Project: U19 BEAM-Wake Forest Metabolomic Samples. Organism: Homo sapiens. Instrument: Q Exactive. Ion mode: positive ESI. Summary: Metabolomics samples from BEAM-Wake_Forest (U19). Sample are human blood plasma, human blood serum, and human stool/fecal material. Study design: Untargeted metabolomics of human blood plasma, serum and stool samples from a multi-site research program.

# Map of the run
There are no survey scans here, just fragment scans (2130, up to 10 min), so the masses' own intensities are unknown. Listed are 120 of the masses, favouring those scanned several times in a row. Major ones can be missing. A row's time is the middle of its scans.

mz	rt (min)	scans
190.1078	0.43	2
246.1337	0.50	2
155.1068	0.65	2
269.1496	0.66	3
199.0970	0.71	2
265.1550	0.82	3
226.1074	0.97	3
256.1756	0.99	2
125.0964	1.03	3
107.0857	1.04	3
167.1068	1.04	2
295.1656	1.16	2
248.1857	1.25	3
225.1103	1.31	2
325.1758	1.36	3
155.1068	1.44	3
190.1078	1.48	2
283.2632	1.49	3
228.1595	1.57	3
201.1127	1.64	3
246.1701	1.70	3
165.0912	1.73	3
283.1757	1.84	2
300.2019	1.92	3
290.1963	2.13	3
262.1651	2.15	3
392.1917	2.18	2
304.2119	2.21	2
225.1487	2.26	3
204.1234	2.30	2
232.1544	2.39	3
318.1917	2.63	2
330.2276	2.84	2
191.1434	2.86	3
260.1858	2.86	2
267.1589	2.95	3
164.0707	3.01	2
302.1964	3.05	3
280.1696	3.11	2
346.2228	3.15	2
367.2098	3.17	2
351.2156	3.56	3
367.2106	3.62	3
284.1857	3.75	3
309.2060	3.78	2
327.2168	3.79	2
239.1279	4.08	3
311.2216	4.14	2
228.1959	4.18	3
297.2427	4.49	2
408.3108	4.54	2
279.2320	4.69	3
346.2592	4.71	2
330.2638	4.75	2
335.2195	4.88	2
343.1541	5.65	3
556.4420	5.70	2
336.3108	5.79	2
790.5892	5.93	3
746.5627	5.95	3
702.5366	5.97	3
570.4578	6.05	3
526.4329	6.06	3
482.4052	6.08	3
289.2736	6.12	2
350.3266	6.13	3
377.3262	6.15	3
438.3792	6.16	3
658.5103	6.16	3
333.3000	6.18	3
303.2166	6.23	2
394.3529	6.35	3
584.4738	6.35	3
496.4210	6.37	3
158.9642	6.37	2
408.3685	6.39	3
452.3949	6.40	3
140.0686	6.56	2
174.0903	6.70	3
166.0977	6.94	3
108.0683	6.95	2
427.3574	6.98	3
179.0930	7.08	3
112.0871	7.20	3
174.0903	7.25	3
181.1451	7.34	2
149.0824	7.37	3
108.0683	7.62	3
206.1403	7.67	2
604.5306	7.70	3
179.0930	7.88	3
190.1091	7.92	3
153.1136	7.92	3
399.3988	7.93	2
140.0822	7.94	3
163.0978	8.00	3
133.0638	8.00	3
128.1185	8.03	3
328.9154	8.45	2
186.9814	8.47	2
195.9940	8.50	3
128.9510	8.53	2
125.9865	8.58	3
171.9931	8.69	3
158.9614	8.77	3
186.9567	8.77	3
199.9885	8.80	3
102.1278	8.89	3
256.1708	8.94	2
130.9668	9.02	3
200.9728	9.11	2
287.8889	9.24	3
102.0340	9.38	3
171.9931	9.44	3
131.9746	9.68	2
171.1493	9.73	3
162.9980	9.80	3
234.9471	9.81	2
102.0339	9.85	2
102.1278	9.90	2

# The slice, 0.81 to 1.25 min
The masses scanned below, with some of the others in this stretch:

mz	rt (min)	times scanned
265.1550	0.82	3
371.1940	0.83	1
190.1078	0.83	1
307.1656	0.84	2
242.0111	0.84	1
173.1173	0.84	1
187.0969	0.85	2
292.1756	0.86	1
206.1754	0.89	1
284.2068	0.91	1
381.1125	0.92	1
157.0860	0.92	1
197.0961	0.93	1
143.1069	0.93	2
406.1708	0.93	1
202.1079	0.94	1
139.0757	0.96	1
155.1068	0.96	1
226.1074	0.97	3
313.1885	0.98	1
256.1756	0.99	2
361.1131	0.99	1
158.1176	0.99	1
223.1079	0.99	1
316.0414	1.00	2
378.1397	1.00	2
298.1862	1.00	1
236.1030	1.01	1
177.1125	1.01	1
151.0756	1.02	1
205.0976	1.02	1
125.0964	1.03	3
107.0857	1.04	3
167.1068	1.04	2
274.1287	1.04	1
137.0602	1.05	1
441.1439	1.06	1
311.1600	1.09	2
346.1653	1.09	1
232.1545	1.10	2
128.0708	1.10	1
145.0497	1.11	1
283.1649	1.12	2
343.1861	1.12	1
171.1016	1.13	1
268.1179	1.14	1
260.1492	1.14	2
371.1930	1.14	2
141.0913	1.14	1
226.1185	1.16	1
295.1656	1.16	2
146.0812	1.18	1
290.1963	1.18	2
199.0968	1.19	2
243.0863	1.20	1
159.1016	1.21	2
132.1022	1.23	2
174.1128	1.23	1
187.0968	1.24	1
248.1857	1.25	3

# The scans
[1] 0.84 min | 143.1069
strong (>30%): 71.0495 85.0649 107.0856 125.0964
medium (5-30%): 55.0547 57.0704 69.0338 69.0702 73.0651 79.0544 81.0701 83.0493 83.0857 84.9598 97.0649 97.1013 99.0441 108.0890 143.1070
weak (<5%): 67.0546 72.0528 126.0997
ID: Composition C8H15O2+; not identified further. (p = 1.00).
Fragment ions:
143.1070: C8H15O2+ precursor
125.0964: C8H13O+ loss of H2O
107.0856: C8H11+ loss of 2 H2O
99.0441: C5H7O2+ loss of C3H8
97.1013: C7H13+ loss of CH2O2
97.0649: C6H9O+ loss of C2H6O
85.0649: C5H9O+ loss of C3H6O
83.0857: C6H11+ loss of C2H4O2
83.0493: C5H7O+ loss of C3H8O
81.0701: C6H9+ loss of C2H6O2
79.0544: C6H7+
73.0651: C4H9O+ loss of C4H6O
71.0495: C4H7O+ loss of C4H8O
69.0702: C5H9+ loss of C3H6O2
69.0338: C4H5O+ loss of C4H10O
67.0546: C5H7+ loss of C3H8O2
57.0704: C4H9+ loss of C4H6O2
55.0547: C4H7+ loss of C4H8O2

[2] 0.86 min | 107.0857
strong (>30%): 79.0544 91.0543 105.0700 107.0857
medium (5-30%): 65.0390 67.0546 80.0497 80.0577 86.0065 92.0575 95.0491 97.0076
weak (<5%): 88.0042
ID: Composition C8H11+; not identified further. (p = 1.00).
Fragment ions:
107.0857: C8H11+ precursor
91.0543: C7H7+ loss of CH4
79.0544: C6H7+ loss of C2H4
67.0546: C5H7+ loss of C3H4
65.0390: C5H5+ loss of C3H6
Possible structures for C8H12O [M+H-H2O]+ (probability):
2,5-dimethylcyclohexa-2,4-dien-1-ol, CC1=CC=C(C)C(O)C1, p=0.07
1,5-dimethylcyclohexa-2,4-dien-1-ol, CC1=CC=CC(C)(O)C1, p=0.06
1,4-dimethylcyclohexa-2,4-dien-1-ol, CC1=CCC(C)(O)C=C1, p=0.05
something else, p=0.82

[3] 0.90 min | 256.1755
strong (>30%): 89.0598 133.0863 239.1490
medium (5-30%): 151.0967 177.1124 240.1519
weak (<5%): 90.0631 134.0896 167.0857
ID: Best structure, with high confidence: pentaethylene glycol, OCCOCCOCCOCCOCCO (C10H22O6, [M+NH4]+). (p = 0.91). Class: Organooxygen compounds.
Fragment ions:
239.1490: C10H23O6+ loss of NH3
177.1124: C8H17O4+ from *CCOCCOCCOCCO
151.0967: C6H15O4+ from *OCCOCCOCCO
133.0863: C6H13O3+ from *CCOCCOCCO
89.0598: C4H9O2+ from *CCOCCO
Possible structures for C10H22O6 [M+NH4]+ (probability):
pentaethylene glycol, OCCOCCOCCOCCOCCO, p=0.91
something else, p=0.09

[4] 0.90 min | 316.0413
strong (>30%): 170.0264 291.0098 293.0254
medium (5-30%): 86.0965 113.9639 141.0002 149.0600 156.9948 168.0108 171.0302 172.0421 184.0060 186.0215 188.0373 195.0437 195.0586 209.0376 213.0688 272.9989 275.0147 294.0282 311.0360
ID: Likely iron adduct ion: FeC18H14NO+. (p = 0.64)

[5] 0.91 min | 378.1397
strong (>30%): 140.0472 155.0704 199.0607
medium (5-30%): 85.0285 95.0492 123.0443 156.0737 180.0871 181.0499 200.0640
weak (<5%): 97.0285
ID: Glucosyringic acid, COc1cc(C(=O)O)cc(OC)c1OC1OC(CO)C(O)C(O)C1O or a close isomer (C15H20O10, [M+NH4]+). (p = 0.94). Class: Tannins.
Fragment ions:
199.0607: C9H11O5+ loss of C6H13NO5
181.0499: C9H9O4+ loss of C6H15NO6
180.0871: C6H14NO5+ loss of C9H10O5
155.0704: C8H11O3+
140.0472: C7H8O3+•
123.0443: C7H7O2+
97.0285: C5H5O2+
95.0492: C6H7O+
85.0285: C4H5O2+
Possible structures for C15H20O10 [M+NH4]+ (probability):
Glucosyringic acid, COc1cc(C(=O)O)cc(OC)c1OC1OC(CO)C(O)C(O)C1O, p=0.40
Benzoic acid + 1O, 2MeO, O-Hex, COc1cc(C(=O)OC2OC(CO)C(O)C(O)C2O)cc(OC)c1O, p=0.12
something else, p=0.48

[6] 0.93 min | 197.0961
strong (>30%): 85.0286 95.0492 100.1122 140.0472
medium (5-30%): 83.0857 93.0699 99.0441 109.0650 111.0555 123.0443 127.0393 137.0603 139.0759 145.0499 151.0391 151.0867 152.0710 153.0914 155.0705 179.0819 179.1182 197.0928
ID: Small ions: 100.1122 C6H14N+.

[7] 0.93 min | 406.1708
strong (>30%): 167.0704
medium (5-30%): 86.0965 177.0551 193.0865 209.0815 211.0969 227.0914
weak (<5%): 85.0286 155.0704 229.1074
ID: Composition C17H28NO10+; not identified further. (p = 1.00). Class: Organooxygen compounds.
Fragment ions:
229.1074: C11H17O5+ loss of C6H11NO5
227.0914: C11H15O5+ loss of C6H13NO5
211.0969: C11H15O4+ loss of C6H13NO6
209.0815: C11H13O4+ loss of C6H15NO6
193.0865: C11H13O3+
177.0551: C10H9O3+
167.0704: C9H11O3+
155.0704: C8H11O3+
85.0286: C4H5O2+

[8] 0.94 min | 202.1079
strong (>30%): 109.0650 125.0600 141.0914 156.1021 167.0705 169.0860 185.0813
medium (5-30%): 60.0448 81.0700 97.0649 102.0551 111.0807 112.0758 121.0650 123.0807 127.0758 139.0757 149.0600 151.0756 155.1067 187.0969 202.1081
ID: Composition C9H16NO4+; not identified further. (p = 0.98).
Fragment ions:
202.1081: C9H16NO4+ precursor
185.0813: C9H13O4+ loss of NH3
167.0705: C9H11O3+ loss of H2O + NH3
156.1021: C8H14NO2+ loss of CH2O2
149.0600: C9H9O2+ loss of 2 H2O + NH3
141.0914: C8H13O2+ loss of CH3NO2
139.0757: C8H11O2+ loss of CH5NO2
127.0758: C7H11O2+ loss of C2H5NO2
125.0600: C7H9O2+ loss of C2H7NO2
123.0807: C8H11O+ loss of CH5NO3
121.0650: C8H9O+
111.0807: C7H11O+ loss of C2H5NO3
109.0650: C7H9O+ loss of C2H7NO3
97.0649: C6H9O+ loss of C3H7NO3
81.0700: C6H9+ loss of C3H7NO4

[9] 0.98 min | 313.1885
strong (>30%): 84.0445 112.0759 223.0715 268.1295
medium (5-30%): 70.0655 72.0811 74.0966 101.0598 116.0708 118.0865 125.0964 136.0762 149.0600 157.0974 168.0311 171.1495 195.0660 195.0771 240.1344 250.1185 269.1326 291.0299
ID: Likely formula C14H24N4O4 ([M+H]+, ion C14H25N4O4+). (p = 0.75).
Fragment ions:
268.1295: C12H18N3O4+ loss of C2H7N
250.1185: C12H16N3O3+
240.1344: C11H18N3O3+ loss of C3H7NO
195.0771: C9H11N2O3+ loss of C5H14N2O
195.0660: C10H11O4+ loss of C4H14N4
171.1495: C9H19N2O+ loss of C5H6N2O3
157.0974: C7H13N2O2+ loss of C7H12N2O2
149.0600: C9H9O2+ loss of C5H16N4O2
136.0762: C8H10NO+ loss of C6H15N3O3
125.0964: C8H13O+ loss of C6H12N4O3
118.0865: C5H12NO2+ loss of C9H13N3O2
116.0708: C5H10NO2+ loss of C9H15N3O2
112.0759: C6H10NO+
101.0598: C5H9O2+
84.0445: C4H6NO+
74.0966: C4H12N+
72.0811: C4H10N+
70.0655: C4H8N+
Possible structures for C14H24N4O4 [M+H]+ (probability):
CCNC(=O)CCC1NC(=O)C(CCC(=O)NCC)NC1=O, p=0.26
something else, p=0.74

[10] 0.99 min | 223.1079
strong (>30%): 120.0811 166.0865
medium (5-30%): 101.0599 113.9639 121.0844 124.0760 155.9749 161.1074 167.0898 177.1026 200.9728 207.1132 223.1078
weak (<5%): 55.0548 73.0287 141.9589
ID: C11H14N2O3, [M+H]+: Glycyl-L-phenylalanine or an isomer (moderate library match). NCC(=O)NC(Cc1ccccc1)C(=O)O. Compound class: Organic acids and derivatives / Carboxylic acids and derivatives.
Fragment ions:
223.1078: C11H15N2O3+ precursor
177.1026: C10H13N2O+ loss of CH2O2
166.0865: C9H12NO2+ loss of C2H3NO
120.0811: C8H10N+ loss of C3H5NO3

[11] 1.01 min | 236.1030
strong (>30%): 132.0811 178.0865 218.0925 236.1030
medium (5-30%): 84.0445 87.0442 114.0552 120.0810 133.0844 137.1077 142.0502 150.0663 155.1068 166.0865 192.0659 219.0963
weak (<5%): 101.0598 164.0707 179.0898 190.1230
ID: Composition C11H14N3O3+; not identified further. (p = 0.93).
Fragment ions:
236.1030: C11H14N3O3+ precursor
218.0925: C11H12N3O2+ loss of H2O
192.0659: C10H10NO3+ loss of CH4N2
178.0865: C10H12NO2+ loss of CH2N2O
166.0865: C9H12NO2+ loss of C2H2N2O
164.0707: C9H10NO2+ loss of C2H4N2O
150.0663: C7H8N3O+ loss of C4H6O2
142.0502: C6H8NO3+ loss of C5H6N2
137.1077: C8H13N2+ loss of C3HNO3
132.0811: C9H10N+ loss of C2H4N2O3
120.0810: C8H10N+ loss of C3H4N2O3
114.0552: C5H8NO2+ loss of C6H6N2O
101.0598: C5H9O2+ loss of C6H5N3O
87.0442: C4H7O2+ loss of C7H7N3O
84.0445: C4H6NO+ loss of C7H8N2O2

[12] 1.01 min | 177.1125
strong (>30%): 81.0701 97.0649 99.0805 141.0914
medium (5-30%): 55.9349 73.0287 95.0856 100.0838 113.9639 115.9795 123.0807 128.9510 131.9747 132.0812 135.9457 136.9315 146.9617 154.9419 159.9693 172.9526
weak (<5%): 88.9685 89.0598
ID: Likely formula C8H16O4 ([M+H]+, ion C8H17O4+). (p = 0.98).
Fragment ions:
141.0914: C8H13O2+ loss of 2 H2O
123.0807: C8H11O+ loss of 3 H2O
99.0805: C6H11O+ loss of C2H6O3
97.0649: C6H9O+
95.0856: C7H11+
89.0598: C4H9O2+ loss of C4H8O2
81.0701: C6H9+
73.0287: C3H5O2+ loss of C5H12O2

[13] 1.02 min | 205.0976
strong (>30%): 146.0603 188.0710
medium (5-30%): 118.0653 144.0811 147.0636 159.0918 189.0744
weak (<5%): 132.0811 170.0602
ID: Neutral formula C11H12N2O2 ([M+H]+); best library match Tryptophan, SMILES NC(Cc1c[nH]c2ccccc12)C(=O)O. Could also be O=C(O)CNCc1c[nH]c2ccccc12. Compound class: Organoheterocyclic compounds > Indoles and derivatives.
Fragment ions:
188.0710: C11H10NO2+ loss of NH3
170.0602: C11H8NO+ loss of H2O + NH3
159.0918: C10H11N2+ loss of CH2O2
146.0603: C9H8NO+ loss of C2H5NO
144.0811: C10H10N+ loss of CH3NO2
132.0811: C9H10N+ loss of C2H3NO2
118.0653: C8H8N+ loss of C3H5NO2

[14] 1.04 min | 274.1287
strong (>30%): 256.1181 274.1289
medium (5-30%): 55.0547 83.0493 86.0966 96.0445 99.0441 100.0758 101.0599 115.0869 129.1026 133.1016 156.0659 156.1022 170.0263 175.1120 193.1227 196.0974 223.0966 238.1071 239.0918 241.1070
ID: Composition C12H20NO6+; not identified further. (p = 0.99).
Fragment ions:
274.1289: C12H20NO6+ precursor
256.1181: C12H18NO5+ loss of H2O
239.0918: C12H15O5+ loss of H2O + NH3
238.1071: C12H16NO4+ loss of 2 H2O
196.0974: C10H14NO3+ loss of C2H6O3
156.1022: C8H14NO2+ loss of C4H6O4
156.0659: C7H10NO3+ loss of C5H10O3
133.1016: C10H13+ loss of C2H7NO6
101.0599: C5H9O2+ loss of C7H11NO4
100.0758: C5H10NO+ loss of C7H10O5
99.0441: C5H7O2+ loss of C7H13NO4
96.0445: C5H6NO+ loss of C7H14O5
86.0966: C5H12N+ loss of C7H8O6
83.0493: C5H7O+ loss of C7H13NO5
55.0547: C4H7+

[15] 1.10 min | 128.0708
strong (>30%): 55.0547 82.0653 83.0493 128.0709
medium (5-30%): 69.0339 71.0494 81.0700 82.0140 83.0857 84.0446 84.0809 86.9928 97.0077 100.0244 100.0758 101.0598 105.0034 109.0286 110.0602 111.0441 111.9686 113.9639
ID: Composition C6H10NO2+; not identified further. (p = 0.98).
Fragment ions:
128.0709: C6H10NO2+ precursor
111.0441: C6H7O2+ loss of NH3
110.0602: C6H8NO+ loss of H2O
101.0598: C5H9O2+ loss of HCN
100.0758: C5H10NO+ loss of CO
84.0809: C5H10N+ loss of CO2
84.0446: C4H6NO+ loss of C2H4O
83.0493: C5H7O+ loss of CH3NO
82.0653: C5H8N+ loss of CH2O2
71.0494: C4H7O+ loss of C2H3NO
69.0339: C4H5O+ loss of C2H5NO
55.0547: C4H7+ loss of C2H3NO2

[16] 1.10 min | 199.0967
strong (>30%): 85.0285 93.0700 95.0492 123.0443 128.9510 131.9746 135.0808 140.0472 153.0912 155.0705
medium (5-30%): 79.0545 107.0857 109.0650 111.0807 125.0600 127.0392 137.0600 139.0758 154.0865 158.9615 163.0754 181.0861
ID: Level 4: C10H15O4+.
Fragment ions:
181.0861: C10H13O3+ loss of H2O
163.0754: C10H11O2+ loss of 2 H2O
155.0705: C8H11O3+ loss of C2H4O
153.0912: C9H13O2+ loss of CH2O2
140.0472: C7H8O3+•
139.0758: C8H11O2+ loss of C2H4O2
137.0600: C8H9O2+ loss of C2H6O2
135.0808: C9H11O+ loss of CH2O2 + H2O
127.0392: C6H7O3+ loss of C4H8O
125.0600: C7H9O2+ loss of C3H6O2
123.0443: C7H7O2+ loss of C3H8O2
111.0807: C7H11O+ loss of C3H4O3
109.0650: C7H9O+ loss of C3H6O3
107.0857: C8H11+ loss of C2H4O4
95.0492: C6H7O+ loss of C4H8O3
93.0700: C7H9+ loss of C3H6O4
85.0285: C4H5O2+ loss of C6H10O2
79.0545: C6H7+ loss of C4H8O4

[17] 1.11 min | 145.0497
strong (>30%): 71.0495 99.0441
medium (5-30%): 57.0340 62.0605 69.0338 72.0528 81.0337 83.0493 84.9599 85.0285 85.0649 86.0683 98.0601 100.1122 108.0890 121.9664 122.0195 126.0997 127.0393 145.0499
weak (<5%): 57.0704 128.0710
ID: Composition C6H9O4+; not identified further. (p = 1.00).
Fragment ions:
145.0499: C6H9O4+ precursor
127.0393: C6H7O3+ loss of H2O
99.0441: C5H7O2+ loss of CH2O2
85.0285: C4H5O2+ loss of C2H4O2
83.0493: C5H7O+ loss of CH2O3
81.0337: C5H5O+ loss of CH2O2 + H2O
71.0495: C4H7O+ loss of C2H2O3
69.0338: C4H5O+ loss of C2H4O3
57.0704: C4H9+ loss of C2O4
57.0340: C3H5O+ loss of C3H4O3

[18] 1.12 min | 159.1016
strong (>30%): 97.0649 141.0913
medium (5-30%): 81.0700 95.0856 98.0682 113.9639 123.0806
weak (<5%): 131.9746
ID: Likely formula C8H14O3 ([M+H]+, ion C8H15O3+). (p = 0.95).
Fragment ions:
141.0913: C8H13O2+ loss of H2O
123.0806: C8H11O+ loss of 2 H2O
97.0649: C6H9O+ loss of C2H6O2
95.0856: C7H11+ loss of CH2O2 + H2O
81.0700: C6H9+ loss of C2H6O3

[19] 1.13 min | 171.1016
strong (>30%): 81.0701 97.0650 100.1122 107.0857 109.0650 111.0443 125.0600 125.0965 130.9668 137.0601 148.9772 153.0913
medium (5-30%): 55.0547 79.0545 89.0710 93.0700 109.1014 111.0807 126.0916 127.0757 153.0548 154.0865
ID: Likely formula C9H14O3 ([M+H]+, ion C9H15O3+). (p = 0.96).
Fragment ions:
153.0913: C9H13O2+ loss of H2O
137.0601: C8H9O2+
127.0757: C7H11O2+ loss of C2H4O
125.0965: C8H13O+ loss of CH2O2
125.0600: C7H9O2+ loss of C2H6O
111.0807: C7H11O+ loss of C2H4O2
111.0443: C6H7O2+ loss of C3H8O
109.1014: C8H13+ loss of CH2O3
109.0650: C7H9O+ loss of C2H6O2
107.0857: C8H11+ loss of CH2O2 + H2O
97.0650: C6H9O+ loss of C3H6O2
93.0700: C7H9+ loss of C2H6O3
81.0701: C6H9+ loss of C3H6O3
79.0545: C6H7+ loss of C3H8O3
55.0547: C4H7+ loss of C5H8O3

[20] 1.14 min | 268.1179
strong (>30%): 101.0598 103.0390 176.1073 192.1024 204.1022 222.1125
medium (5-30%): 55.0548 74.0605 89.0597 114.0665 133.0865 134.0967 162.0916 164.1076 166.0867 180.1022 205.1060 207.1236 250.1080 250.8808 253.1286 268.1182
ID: Composition C13H18NO5+; not identified further. (p = 0.99).
Fragment ions:
268.1182: C13H18NO5+ precursor
250.1080: C13H16NO4+ loss of H2O
222.1125: C12H16NO3+ loss of CH2O2
204.1022: C12H14NO2+ loss of CH2O2 + H2O
192.1024: C11H14NO2+ loss of C2H4O3
180.1022: C10H14NO2+ loss of C3H4O3
176.1073: C11H14NO+ loss of C2H4O4
166.0867: C9H12NO2+ loss of C4H6O3
164.1076: C10H14NO+ loss of C3H4O4
162.0916: C10H12NO+ loss of C3H6O4
134.0967: C9H12N+ loss of C4H6O5
133.0865: C6H13O3+ loss of C7H5NO2
103.0390: C4H7O3+ loss of C9H11NO2
101.0598: C5H9O2+ loss of C8H9NO3
89.0597: C4H9O2+ loss of C9H9NO3
74.0605: C3H8NO+ loss of C10H10O4
55.0548: C4H7+

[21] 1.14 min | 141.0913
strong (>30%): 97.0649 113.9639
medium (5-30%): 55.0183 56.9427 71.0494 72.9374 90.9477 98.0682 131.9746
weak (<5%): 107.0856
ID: Appears at about the same time as scan 18, and the two masses fit one molecule, C8H14O3, as [M+H]+ there and [M+H-H2O]+ here. That would make the ion C8H13O2+.
Fragment ions:
97.0649: C6H9O+ loss of C2H4O
71.0494: C4H7O+ loss of C4H6O
55.0183: C3H3O+ loss of C5H10O
Possible structures for C8H12O2 [M+H]+ (probability):
ethenyl hex-2-enoate, C=COC(=O)C=CCCC, p=0.23
6-ethenoxyhex-1-en-3-one, C=COCCCC(=O)C=C, p=0.07
CCCC=CC(=O)CC=O (in silico), p=0.05
5-oxooct-6-enal, CC=CC(=O)CCCC=O, p=0.04
ethenyl 4-methylpent-2-enoate, C=COC(=O)C=CC(C)C, p=0.04
something else, p=0.57

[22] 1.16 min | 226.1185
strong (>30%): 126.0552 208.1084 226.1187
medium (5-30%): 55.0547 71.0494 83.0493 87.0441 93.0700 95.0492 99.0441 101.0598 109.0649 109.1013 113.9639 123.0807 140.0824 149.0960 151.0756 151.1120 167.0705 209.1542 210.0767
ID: Likely formula C10H15N3O3 ([M+H]+, ion C10H16N3O3+). (p = 0.91).
Fragment ions:
226.1187: C10H16N3O3+ precursor
208.1084: C10H14N3O2+ loss of H2O
167.0705: C9H11O3+ loss of CH5N3
151.0756: C9H11O2+ loss of CH5N3O
140.0824: C6H10N3O+ loss of C4H6O2
126.0552: C6H8NO2+ loss of C4H8N2O
123.0807: C8H11O+ loss of C2H5N3O2
109.1013: C8H13+ loss of C2H3N3O3
109.0649: C7H9O+ loss of C3H7N3O2
101.0598: C5H9O2+ loss of C5H7N3O
99.0441: C5H7O2+ loss of C5H9N3O
95.0492: C6H7O+ loss of C4H9N3O2
93.0700: C7H9+ loss of C3H7N3O3
87.0441: C4H7O2+ loss of C6H9N3O
83.0493: C5H7O+ loss of C5H9N3O2
71.0494: C4H7O+ loss of C6H9N3O2
55.0547: C4H7+ loss of C6H9N3O3

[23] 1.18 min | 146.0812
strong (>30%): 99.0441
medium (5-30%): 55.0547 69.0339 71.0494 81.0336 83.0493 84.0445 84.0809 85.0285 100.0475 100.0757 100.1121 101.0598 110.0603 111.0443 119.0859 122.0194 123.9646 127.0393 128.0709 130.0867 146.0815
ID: Likely formula C6H11NO3 ([M+H]+, ion C6H12NO3+). (p = 0.76).
Fragment ions:
146.0815: C6H12NO3+ precursor
128.0709: C6H10NO2+ loss of H2O
111.0443: C6H7O2+ loss of H2O + NH3
110.0603: C6H8NO+ loss of 2 H2O
101.0598: C5H9O2+ loss of CH3NO
100.0757: C5H10NO+ loss of CH2O2
99.0441: C5H7O2+ loss of CH5NO
85.0285: C4H5O2+ loss of C2H7NO
84.0809: C5H10N+ loss of CH2O3
84.0445: C4H6NO+ loss of C2H6O2
83.0493: C5H7O+ loss of CH5NO2
81.0336: C5H5O+
71.0494: C4H7O+ loss of C2H5NO2
69.0339: C4H5O+ loss of C2H7NO2
55.0547: C4H7+ loss of C2H5NO3

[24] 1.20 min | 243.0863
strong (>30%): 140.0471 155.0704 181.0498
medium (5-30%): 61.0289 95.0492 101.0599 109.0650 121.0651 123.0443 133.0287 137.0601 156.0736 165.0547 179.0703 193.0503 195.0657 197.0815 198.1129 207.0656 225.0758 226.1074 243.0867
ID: Likely formula C11H14O6 ([M+H]+, ion C11H15O6+). (p = 0.96). Class: Organooxygen compounds.
Fragment ions:
243.0867: C11H15O6+ precursor
225.0758: C11H13O5+ loss of H2O
207.0656: C11H11O4+ loss of 2 H2O
197.0815: C10H13O4+ loss of CH2O2
195.0657: C10H11O4+ loss of CH4O2
193.0503: C10H9O4+
181.0498: C9H9O4+ loss of C2H6O2
179.0703: C10H11O3+ loss of CH2O2 + H2O
165.0547: C9H9O3+ loss of C2H6O3
155.0704: C8H11O3+ loss of C3H4O3
140.0471: C7H8O3+•
137.0601: C8H9O2+ loss of C3H6O4
133.0287: C8H5O2+
123.0443: C7H7O2+ loss of C4H8O4
121.0651: C8H9O+ loss of C3H6O5
109.0650: C7H9O+ loss of C4H6O5
101.0599: C5H9O2+ loss of C6H6O4
95.0492: C6H7O+ loss of C5H8O5
61.0289: C2H5O2+ loss of C9H10O4
Possible structures for C11H14O6 [M+H]+ (probability):
2,3-dihydroxy-1-(4-hydroxy-3,5-dimethoxyphenyl)propan-1-one, COc1cc(C(=O)C(O)CO)cc(OC)c1O, p=0.48
methyl 2-hydroxy-2-(4-hydroxy-3,5-dimethoxyphenyl)acetate, COC(=O)C(O)c1cc(OC)c(O)c(OC)c1, p=0.04
something else, p=0.48

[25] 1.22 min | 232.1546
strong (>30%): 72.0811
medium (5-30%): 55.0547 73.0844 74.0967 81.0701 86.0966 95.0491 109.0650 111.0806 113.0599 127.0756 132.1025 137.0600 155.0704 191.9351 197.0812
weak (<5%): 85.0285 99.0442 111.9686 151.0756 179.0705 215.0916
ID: Composition C11H22NO4+; not identified further. (p = 0.90).
Fragment ions:
155.0704: C8H11O3+
151.0756: C9H11O2+
137.0600: C8H9O2+
127.0756: C7H11O2+ loss of C4H11NO2
113.0599: C6H9O2+ loss of C5H13NO2
111.0806: C7H11O+ loss of C4H11NO3
109.0650: C7H9O+
99.0442: C5H7O2+ loss of C6H15NO2
95.0491: C6H7O+
85.0285: C4H5O2+ loss of C7H17NO2
81.0701: C6H9+ loss of C5H13NO4
55.0547: C4H7+ loss of C7H15NO4

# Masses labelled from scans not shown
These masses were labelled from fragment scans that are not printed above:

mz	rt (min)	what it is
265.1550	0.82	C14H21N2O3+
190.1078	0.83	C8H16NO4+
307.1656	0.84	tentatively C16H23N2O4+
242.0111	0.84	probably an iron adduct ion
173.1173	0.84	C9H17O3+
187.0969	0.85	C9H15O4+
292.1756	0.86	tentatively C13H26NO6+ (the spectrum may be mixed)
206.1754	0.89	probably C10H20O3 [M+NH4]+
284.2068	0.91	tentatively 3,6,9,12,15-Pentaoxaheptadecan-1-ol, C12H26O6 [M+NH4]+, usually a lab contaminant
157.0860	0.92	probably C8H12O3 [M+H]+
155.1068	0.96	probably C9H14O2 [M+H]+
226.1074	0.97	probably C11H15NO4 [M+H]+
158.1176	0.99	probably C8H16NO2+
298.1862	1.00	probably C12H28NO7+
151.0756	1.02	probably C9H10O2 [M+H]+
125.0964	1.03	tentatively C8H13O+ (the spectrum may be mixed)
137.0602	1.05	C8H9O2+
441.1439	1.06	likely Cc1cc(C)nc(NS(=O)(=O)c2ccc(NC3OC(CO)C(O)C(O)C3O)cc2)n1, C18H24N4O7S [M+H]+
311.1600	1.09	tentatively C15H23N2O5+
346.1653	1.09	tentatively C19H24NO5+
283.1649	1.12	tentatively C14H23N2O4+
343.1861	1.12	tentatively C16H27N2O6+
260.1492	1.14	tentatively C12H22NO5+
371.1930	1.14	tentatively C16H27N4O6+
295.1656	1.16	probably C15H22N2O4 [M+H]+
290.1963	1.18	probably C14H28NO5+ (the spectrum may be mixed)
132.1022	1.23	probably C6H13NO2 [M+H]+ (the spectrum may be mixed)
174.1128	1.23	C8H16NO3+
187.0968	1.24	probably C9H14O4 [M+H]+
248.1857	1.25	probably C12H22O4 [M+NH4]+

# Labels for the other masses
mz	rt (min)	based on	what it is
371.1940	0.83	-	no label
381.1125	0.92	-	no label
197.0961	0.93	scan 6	no label
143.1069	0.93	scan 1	C8H15O2+
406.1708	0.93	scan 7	C17H28NO10+
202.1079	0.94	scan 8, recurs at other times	C9H16NO4+ (perhaps background, or a peak's tail)
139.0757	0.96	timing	probably [M+H-H2O]+ of the molecule that gives 157.0860 (C8H12O3)
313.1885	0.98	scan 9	probably C14H24N4O4 [M+H]+
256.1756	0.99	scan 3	pentaethylene glycol, C10H22O6 [M+NH4]+, usually a lab contaminant
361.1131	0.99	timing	probably [M+H]+ of the molecule that gives 378.1397 (Glucosyringic acid or an isomer)
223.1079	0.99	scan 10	tentatively Glycyl-L-phenylalanine or an isomer, C11H14N2O3 [M+H]+
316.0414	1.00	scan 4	probably an iron adduct ion
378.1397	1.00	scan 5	Glucosyringic acid or an isomer, C15H20O10 [M+NH4]+
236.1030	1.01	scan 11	C11H14N3O3+
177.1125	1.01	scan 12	probably C8H16O4 [M+H]+
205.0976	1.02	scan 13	putatively Tryptophan or an isomer, C11H12N2O2 [M+H]+
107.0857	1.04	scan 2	C8H11+
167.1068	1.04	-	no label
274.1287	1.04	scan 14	C12H20NO6+
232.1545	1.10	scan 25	C11H22NO4+
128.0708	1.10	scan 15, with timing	probably [M+H-H2O]+ of the molecule that gives 146.0812 (C6H11NO3)
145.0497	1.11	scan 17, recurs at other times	C6H9O4+ (perhaps background, or a peak's tail)
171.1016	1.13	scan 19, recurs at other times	probably C9H14O3 [M+H]+ (perhaps background, or a peak's tail)
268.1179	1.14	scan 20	C13H18NO5+
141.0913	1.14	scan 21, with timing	probably [M+H-H2O]+ of the molecule that gives 159.1016 (C8H14O3)
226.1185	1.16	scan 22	probably C10H15N3O3 [M+H]+
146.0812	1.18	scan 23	probably C6H11NO3 [M+H]+
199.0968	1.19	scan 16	C10H15O4+
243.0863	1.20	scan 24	probably C11H14O6 [M+H]+
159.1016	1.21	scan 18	probably C8H14O3 [M+H]+

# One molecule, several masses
- At 0.92 min, 2 masses probably come from one molecule, C8H12O3: 157.0860 [M+H]+ and 139.0757 [M+H-H2O]+.
- At 1.00 min, 2 masses probably come from one molecule, Glucosyringic acid or an isomer (C15H20O10): 378.1397 [M+NH4]+ and 361.1131 [M+H]+.
- At 1.18 min, 2 masses probably come from one molecule, C6H11NO3: 146.0812 [M+H]+ and 128.0708 [M+H-H2O]+.
- At 1.21 min, 2 masses probably come from one molecule, C8H14O3: 159.1016 [M+H]+ and 141.0913 [M+H-H2O]+.